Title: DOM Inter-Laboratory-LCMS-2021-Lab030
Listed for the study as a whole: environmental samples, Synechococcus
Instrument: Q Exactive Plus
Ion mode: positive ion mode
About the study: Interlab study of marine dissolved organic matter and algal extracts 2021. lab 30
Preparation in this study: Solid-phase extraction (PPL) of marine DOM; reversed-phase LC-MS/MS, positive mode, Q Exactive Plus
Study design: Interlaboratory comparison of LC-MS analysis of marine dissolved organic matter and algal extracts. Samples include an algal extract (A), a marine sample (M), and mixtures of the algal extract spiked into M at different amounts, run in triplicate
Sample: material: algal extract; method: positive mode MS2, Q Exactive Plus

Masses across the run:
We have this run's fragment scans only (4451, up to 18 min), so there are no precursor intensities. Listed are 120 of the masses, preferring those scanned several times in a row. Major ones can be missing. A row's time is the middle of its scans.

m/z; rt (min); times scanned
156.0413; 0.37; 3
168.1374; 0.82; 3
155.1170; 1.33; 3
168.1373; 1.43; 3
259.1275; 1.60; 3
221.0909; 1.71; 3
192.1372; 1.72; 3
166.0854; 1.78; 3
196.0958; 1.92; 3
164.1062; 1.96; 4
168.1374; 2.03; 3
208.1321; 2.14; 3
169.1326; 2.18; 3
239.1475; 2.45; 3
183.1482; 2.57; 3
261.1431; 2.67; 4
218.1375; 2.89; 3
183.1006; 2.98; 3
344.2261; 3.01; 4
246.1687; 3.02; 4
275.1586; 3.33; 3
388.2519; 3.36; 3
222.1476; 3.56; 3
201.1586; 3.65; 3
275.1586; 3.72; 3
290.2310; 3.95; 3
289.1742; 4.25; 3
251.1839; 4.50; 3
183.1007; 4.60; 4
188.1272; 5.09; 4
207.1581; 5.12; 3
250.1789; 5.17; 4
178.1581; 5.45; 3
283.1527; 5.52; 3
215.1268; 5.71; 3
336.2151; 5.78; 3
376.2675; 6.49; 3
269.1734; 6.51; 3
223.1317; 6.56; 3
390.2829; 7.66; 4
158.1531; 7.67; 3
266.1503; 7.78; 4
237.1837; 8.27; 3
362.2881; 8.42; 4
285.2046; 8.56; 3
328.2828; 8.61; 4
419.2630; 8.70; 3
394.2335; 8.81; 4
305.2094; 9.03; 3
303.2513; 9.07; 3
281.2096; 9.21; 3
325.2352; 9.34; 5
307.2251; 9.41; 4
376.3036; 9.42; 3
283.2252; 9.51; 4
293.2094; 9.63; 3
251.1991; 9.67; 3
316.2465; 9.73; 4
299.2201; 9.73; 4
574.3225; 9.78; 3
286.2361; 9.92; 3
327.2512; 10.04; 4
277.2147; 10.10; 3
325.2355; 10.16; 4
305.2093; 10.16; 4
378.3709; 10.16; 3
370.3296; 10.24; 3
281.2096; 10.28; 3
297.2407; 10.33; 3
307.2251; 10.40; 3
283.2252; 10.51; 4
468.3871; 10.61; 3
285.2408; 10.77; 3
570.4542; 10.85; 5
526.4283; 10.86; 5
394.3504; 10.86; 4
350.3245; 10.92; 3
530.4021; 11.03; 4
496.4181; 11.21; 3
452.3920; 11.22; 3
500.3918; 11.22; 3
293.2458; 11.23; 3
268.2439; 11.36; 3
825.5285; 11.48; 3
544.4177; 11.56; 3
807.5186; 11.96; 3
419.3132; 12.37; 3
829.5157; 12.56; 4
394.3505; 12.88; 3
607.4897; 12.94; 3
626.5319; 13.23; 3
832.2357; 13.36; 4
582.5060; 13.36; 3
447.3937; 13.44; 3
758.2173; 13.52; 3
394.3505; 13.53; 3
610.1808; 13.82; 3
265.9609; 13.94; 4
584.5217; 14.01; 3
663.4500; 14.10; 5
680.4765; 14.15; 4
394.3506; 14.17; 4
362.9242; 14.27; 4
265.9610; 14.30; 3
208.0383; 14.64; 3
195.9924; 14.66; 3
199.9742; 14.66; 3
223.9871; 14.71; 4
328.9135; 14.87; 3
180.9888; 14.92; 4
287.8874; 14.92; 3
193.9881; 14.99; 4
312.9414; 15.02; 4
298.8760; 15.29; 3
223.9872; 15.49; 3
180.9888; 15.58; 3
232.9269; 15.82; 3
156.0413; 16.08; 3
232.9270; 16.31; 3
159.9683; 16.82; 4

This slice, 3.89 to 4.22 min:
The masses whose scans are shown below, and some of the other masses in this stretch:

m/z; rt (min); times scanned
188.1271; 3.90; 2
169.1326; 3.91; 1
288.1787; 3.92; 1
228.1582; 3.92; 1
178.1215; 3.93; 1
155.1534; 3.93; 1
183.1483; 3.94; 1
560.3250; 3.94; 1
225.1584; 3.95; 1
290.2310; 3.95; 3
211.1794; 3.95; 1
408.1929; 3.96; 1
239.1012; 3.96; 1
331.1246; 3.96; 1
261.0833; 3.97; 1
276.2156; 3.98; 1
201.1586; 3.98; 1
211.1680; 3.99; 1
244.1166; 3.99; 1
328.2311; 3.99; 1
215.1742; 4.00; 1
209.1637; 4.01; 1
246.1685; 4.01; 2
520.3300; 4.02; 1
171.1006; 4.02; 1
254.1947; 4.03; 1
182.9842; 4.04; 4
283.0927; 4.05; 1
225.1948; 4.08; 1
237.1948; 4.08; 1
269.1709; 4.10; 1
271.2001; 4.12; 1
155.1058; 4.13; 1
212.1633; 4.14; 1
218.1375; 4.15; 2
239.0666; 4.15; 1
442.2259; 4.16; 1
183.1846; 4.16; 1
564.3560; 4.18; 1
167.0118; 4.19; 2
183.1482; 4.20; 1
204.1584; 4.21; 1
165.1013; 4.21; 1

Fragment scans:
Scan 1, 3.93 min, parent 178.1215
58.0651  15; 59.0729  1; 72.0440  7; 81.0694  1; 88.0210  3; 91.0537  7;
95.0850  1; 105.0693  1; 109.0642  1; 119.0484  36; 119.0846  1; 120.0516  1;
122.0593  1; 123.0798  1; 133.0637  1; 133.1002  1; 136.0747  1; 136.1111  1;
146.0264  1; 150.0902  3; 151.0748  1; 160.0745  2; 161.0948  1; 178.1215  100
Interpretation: The ion is C11H16NO+. Estimated probability 1.00.
Peaks:
- 58.0651 C3H8N+
- 72.0440 C3H6NO+
- 91.0537 C7H7+ loss of C4H9NO
- 119.0484 C8H7O+ loss of C3H9N
- 150.0902 C9H12NO+ loss of C2H4
- 178.1215 C11H16NO+ (precursor)
Candidates for C11H16NO [M]+, with the chance of each:
- (3-formylphenyl)methyl-trimethylazanium, C[N+](C)(C)Cc1cccc(C=O)c1 (0.17)
- (2-formylphenyl)methyl-trimethylazanium, C[N+](C)(C)Cc1ccccc1C=O (0.17)
- trimethyl(phenacyl)azanium, C[N+](C)(C)CC(=O)c1ccccc1 (0.16)
- (4-formylphenyl)methyl-trimethylazanium, C[N+](C)(C)Cc1ccc(C=O)cc1 (0.04)
- not listed (0.46)

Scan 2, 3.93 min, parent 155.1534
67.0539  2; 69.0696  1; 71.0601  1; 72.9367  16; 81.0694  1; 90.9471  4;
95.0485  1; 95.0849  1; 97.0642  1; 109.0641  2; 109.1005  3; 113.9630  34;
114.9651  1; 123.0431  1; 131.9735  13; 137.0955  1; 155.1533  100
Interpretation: By mass alone: 109.1005 C8H13+, 67.0539 C5H7+.

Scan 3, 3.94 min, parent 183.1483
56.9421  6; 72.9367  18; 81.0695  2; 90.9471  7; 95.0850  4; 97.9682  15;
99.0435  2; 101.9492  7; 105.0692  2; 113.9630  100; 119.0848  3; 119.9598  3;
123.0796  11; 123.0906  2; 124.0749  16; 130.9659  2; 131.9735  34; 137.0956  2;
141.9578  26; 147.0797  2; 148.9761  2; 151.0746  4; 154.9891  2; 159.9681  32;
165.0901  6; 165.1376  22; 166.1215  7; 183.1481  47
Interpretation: Likely inorganic or metal-containing ion. Estimated probability 0.80.

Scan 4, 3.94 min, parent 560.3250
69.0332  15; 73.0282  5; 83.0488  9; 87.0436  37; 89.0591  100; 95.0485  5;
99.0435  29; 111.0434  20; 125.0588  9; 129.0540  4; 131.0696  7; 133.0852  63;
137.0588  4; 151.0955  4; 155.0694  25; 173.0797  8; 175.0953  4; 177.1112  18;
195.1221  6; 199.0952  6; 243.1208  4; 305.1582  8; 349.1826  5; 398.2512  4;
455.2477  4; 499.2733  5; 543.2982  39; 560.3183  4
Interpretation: Likely formula C24H46O13 ([M+NH4]+, ion C24H50NO13+). Estimated probability 0.98.
Peaks:
- 69.0332 C4H5O+
- 73.0282 C3H5O2+
- 83.0488 C5H7O+
- 87.0436 C4H7O2+
- 89.0591 C4H9O2+
- 95.0485 C6H7O+
- 99.0435 C5H7O2+
- 111.0434 C6H7O2+
- 125.0588 C7H9O2+
- 131.0696 C6H11O3+
- 133.0852 C6H13O3+
- 137.0588 C8H9O2+
- 155.0694 C8H11O3+
- 173.0797 C8H13O4+
- 177.1112 C8H17O4+
- 195.1221 C8H19O5+
- 199.0952 C10H15O4+
- 243.1208 C12H19O5+
- 305.1582 C14H25O7+
- 499.2733 C22H43O12+ loss of C2H7NO
- 543.2982 C24H47O13+ loss of NH3
- 560.3183 C24H50NO13+ (precursor)

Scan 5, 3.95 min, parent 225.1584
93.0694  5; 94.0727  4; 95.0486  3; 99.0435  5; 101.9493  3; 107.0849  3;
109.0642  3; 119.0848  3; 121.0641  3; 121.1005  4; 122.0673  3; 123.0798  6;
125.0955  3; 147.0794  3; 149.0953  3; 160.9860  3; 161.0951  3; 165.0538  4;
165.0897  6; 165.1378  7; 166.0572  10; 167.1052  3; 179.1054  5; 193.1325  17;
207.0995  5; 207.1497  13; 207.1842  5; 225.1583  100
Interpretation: The ion is C12H21N2O2+. Another ion of the same compound would help confirm this. Estimated probability 0.95.
Peaks:
- 93.0694 C7H9+
- 95.0486 C6H7O+
- 99.0435 C5H7O2+
- 107.0849 C8H11+
- 109.0642 C7H9O+
- 119.0848 C9H11+
- 121.0641 C8H9O+
- 121.1005 C9H13+
- 123.0798 C8H11O+
- 125.0955 C8H13O+
- 147.0794 C10H11O+
- 149.0953 C10H13O+ loss of C2H8N2O
- 161.0951 C11H13O+
- 165.0897 C10H13O2+ loss of C2H8N2
- 165.1378 C10H17N2+ loss of C2H4O2
- 167.1052 C10H15O2+ loss of C2H6N2
- 179.1054 C11H15O2+ loss of CH6N2
- 193.1325 C11H17N2O+ loss of CH4O
- 225.1583 C12H21N2O2+ (precursor)

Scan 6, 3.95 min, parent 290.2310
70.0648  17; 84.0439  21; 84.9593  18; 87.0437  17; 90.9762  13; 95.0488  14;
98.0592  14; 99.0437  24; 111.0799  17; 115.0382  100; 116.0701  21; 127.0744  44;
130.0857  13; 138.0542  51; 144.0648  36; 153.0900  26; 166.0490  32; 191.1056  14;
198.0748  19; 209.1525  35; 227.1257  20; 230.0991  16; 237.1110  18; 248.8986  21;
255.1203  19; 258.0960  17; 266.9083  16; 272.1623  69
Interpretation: By mass alone: 130.0857 C6H12NO2+, 116.0701 C5H10NO2+, 87.0437 C4H7O2+, 84.0439 C4H6NO+, 70.0648 C4H8N+.

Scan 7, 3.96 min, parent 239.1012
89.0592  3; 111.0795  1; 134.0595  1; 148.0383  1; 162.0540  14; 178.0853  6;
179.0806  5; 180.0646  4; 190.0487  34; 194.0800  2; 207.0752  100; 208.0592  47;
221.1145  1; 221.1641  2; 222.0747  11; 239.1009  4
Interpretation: The ion is C11H15N2O4+. Estimated probability 1.00.
Peaks:
- 162.0540 C9H8NO2+ loss of C2H7NO2
- 178.0853 C10H12NO2+ loss of CH3NO2
- 179.0806 C9H11N2O2+ loss of C2H4O2
- 190.0487 C10H8NO3+
- 207.0752 C10H11N2O3+ loss of CH4O
- 208.0592 C10H10NO4+ loss of CH5N
- 222.0747 C11H12NO4+ loss of NH3
- 239.1009 C11H15N2O4+ (precursor)

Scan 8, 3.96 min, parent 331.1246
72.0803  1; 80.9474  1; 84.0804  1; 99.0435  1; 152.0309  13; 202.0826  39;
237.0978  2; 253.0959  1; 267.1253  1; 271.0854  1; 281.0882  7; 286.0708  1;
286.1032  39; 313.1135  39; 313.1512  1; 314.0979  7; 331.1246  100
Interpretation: Likely formula C15H20N2O5 ([M+Na]+, ion C15H20N2NaO5+). Estimated probability 0.98.
Peaks:
- 152.0309 C5H7NNaO3+
- 202.0826 C10H13NNaO2+
- 237.0978 C13H14N2NaO+ loss of C2H6O4
- 286.1032 C14H17NNaO4+ loss of CH3NO
- 313.1135 C15H18N2NaO4+ loss of H2O
- 314.0979 C15H17NNaO5+ loss of NH3
- 331.1246 C15H20N2NaO5+ (precursor)
Candidates for C15H20N2O5 [M+Na]+, with the chance of each:
- COC(=O)C(Cc1ccccc1)NC(=O)CCC(N)C(=O)O (in silico) (0.10)
- NC(CCC(=O)NC(CCc1ccccc1)C(=O)O)C(=O)O (0.08)
- not listed (0.82)

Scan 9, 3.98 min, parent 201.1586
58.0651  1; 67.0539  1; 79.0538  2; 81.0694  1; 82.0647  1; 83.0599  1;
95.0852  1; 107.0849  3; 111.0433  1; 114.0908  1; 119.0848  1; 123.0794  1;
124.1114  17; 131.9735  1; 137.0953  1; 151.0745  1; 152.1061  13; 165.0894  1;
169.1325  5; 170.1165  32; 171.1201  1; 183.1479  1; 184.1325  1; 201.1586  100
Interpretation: The ion is C10H21N2O2+. Estimated probability 0.99.
Peaks:
- 79.0538 C6H7+
- 107.0849 C8H11+
- 124.1114 C8H14N+ loss of C2H7NO2
- 152.1061 C9H14NO+
- 169.1325 C9H17N2O+ loss of CH4O
- 170.1165 C9H16NO2+ loss of CH5N
- 183.1479 C10H19N2O+ loss of H2O
- 201.1586 C10H21N2O2+ (precursor)

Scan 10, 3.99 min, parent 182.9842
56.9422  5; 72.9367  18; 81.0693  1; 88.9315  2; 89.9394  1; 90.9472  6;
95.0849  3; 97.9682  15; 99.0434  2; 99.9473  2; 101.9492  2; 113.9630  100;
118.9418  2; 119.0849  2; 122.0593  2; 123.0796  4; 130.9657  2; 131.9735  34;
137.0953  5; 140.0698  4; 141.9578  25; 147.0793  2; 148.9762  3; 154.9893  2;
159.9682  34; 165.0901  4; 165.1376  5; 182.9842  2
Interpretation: Likely inorganic or metal-containing ion. Estimated probability 0.80.

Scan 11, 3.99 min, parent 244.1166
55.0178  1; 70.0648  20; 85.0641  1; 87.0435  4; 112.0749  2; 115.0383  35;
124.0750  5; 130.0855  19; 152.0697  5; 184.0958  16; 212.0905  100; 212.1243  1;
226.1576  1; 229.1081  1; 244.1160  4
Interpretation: Likely formula C11H17NO5 ([M+H]+, ion C11H18NO5+). Estimated probability 0.77.
Peaks:
- 70.0648 C4H8N+
- 115.0383 C5H7O3+
- 124.0750 C7H10NO+
- 130.0855 C6H12NO2+
- 152.0697 C8H10NO2+ loss of C3H8O3
- 184.0958 C9H14NO3+ loss of C2H4O2
- 212.0905 C10H14NO4+ loss of CH4O
- 244.1160 C11H18NO5+ (precursor)
Candidates for C11H17NO5 [M+H]+, with the chance of each:
- methyl 1-(4-methoxy-4-oxobutanoyl)pyrrolidine-2-carboxylate, COC(=O)CCC(=O)N1CCCC1C(=O)OC (0.27)
- not listed (0.73)

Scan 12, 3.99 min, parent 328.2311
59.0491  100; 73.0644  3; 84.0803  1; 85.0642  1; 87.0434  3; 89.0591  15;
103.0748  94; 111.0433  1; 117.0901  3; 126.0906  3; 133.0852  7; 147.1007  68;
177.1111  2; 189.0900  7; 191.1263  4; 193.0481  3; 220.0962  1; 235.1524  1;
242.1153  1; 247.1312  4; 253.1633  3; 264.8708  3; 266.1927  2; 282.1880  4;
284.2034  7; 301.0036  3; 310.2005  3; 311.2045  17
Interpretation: Likely formula C14H30O7 ([M+NH4]+, ion C14H34NO7+). Estimated probability 0.99.
Peaks:
- 59.0491 C3H7O+
- 89.0591 C4H9O2+
- 103.0748 C5H11O2+
- 133.0852 C6H13O3+
- 147.1007 C7H15O3+
- 311.2045 C14H31O7+ loss of NH3
Candidates for C14H30O7 [M+NH4]+, with the chance of each:
- COCCOCCOCCOCCOCCOCCOC (0.47)
- not listed (0.53)

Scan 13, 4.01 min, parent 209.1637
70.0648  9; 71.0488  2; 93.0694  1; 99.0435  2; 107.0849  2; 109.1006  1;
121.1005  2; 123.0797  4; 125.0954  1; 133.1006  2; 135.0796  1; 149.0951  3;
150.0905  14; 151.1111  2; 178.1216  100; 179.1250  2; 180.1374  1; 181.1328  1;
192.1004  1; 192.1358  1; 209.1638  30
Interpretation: The ion is C12H21N2O+. Estimated probability 0.99.
Peaks:
- 70.0648 C4H8N+
- 123.0797 C8H11O+ loss of C4H10N2
- 150.0905 C9H12NO+ loss of C3H9N
- 178.1216 C11H16NO+ loss of CH5N
- 209.1638 C12H21N2O+ (precursor)

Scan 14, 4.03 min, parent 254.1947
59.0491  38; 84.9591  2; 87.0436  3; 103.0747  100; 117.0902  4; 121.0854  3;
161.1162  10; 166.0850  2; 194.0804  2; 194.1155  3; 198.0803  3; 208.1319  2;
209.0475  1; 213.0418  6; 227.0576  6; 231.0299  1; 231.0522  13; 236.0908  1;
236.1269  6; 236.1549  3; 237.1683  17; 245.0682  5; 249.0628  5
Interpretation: Likely formula C11H24O5 ([M+NH4]+, ion C11H28NO5+). Estimated probability 0.96. Likely class: Organooxygen compounds.
Peaks:
- 59.0491 C3H7O+
- 103.0747 C5H11O2+
- 117.0902 C6H13O2+
- 161.1162 C8H17O3+
- 237.1683 C11H25O5+ loss of NH3
Candidates for C11H24O5 [M+NH4]+, with the chance of each:
- 1-[1-[2-(2-methoxyethoxy)ethoxy]propan-2-yloxy]propan-2-ol, COCCOCCOCC(C)OCC(C)O (0.09)
- COCCOCCCOCCOCCOC (in silico) (0.06)
- COCCOCCOCC(C)OCCOC (in silico) (0.03)
- not listed (0.82)

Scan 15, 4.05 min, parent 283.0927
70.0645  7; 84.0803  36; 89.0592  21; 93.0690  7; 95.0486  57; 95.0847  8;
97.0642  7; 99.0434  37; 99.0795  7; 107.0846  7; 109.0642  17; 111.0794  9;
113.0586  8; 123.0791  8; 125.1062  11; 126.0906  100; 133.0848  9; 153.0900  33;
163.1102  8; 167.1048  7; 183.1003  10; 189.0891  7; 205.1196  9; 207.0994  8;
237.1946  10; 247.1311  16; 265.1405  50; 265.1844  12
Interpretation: By mass alone: 133.0848 C6H13O3+, 126.0906 C7H12NO+, 125.1062 C7H13N2+, 113.0586 C6H9O2+, 111.0794 C7H11O+, 109.0642 C7H9O+, 107.0846 C8H11+, 99.0795 C6H11O+, 99.0434 C5H7O2+, 97.0642 C6H9O+, 95.0847 C7H11+, 95.0486 C6H7O+, 93.0690 C7H9+, 89.0592 C4H9O2+, 84.0803 C5H10N+, 70.0645 C4H8N+.

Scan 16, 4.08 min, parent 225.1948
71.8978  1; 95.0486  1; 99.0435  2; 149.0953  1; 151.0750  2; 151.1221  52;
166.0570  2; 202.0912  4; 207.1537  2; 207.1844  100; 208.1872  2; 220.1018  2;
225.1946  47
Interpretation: Likely formula C13H24N2O ([M+H]+, ion C13H25N2O+). Estimated probability 0.77.
Peaks:
- 151.1221 C9H15N2+ loss of C4H10O
- 207.1844 C13H23N2+ loss of H2O
- 225.1946 C13H25N2O+ (precursor)

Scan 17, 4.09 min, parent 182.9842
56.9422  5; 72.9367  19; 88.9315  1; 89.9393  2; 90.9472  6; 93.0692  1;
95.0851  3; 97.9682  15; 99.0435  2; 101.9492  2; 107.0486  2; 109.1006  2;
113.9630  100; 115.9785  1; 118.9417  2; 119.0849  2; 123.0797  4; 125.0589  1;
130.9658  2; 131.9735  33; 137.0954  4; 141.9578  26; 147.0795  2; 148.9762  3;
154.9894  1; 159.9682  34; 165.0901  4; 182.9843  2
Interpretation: Likely inorganic or metal-containing ion. Estimated probability 0.80.

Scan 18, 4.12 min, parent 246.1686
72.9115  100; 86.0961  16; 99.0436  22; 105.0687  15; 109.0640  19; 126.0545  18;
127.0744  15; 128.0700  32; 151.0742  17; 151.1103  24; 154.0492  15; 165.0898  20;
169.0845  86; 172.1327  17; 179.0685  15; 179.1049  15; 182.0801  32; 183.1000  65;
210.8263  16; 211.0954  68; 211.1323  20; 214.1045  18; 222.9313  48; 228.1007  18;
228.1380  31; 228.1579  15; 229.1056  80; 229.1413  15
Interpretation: Ion formula probably C12H24NO4+.

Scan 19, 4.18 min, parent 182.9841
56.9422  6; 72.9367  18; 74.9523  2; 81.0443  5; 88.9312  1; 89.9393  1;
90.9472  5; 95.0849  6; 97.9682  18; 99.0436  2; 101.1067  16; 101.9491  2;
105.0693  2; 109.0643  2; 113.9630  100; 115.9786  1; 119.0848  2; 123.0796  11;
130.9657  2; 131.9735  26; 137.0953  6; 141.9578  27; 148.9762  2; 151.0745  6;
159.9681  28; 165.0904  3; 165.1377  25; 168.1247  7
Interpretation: Likely inorganic or metal-containing ion. Estimated probability 0.80.

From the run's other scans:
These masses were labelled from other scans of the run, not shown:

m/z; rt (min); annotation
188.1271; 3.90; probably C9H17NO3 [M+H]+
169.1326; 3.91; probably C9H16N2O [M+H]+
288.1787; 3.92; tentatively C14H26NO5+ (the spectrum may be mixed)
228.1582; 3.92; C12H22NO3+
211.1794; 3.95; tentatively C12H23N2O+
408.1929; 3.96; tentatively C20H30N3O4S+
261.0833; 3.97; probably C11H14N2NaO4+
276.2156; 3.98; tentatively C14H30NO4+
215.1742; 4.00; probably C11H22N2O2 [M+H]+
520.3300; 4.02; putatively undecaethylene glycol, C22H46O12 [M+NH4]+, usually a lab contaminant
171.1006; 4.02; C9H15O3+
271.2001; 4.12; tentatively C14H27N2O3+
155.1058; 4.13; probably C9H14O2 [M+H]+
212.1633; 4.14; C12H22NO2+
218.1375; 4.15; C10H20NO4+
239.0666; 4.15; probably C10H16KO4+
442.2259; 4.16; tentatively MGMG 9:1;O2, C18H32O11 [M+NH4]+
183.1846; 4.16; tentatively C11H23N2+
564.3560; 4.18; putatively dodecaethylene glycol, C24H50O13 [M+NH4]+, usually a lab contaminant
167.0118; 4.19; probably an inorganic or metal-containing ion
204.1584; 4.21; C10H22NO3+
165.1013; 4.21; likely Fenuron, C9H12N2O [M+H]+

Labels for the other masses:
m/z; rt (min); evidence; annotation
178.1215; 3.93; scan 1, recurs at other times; C11H16NO+ (perhaps background, or a peak's tail)
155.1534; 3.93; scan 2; unknown
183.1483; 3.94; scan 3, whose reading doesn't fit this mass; unknown
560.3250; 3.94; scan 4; probably C24H46O13 [M+NH4]+
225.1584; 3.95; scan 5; probably C12H21N2O2+
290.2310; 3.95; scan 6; unknown
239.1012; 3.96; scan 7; C11H15N2O4+
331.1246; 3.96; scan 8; probably C15H20N2O5 [M+Na]+
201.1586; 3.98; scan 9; C10H21N2O2+
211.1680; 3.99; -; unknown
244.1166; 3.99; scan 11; probably C11H17NO5 [M+H]+
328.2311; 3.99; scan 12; probably C14H30O7 [M+NH4]+
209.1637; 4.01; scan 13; C12H21N2O+
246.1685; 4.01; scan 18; tentatively C12H24NO4+
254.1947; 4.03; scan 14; probably C11H24O5 [M+NH4]+
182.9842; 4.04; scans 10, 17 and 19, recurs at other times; probably an inorganic or metal-containing ion (perhaps background, or a peak's tail)
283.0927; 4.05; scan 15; unknown
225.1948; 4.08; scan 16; probably C13H24N2O [M+H]+
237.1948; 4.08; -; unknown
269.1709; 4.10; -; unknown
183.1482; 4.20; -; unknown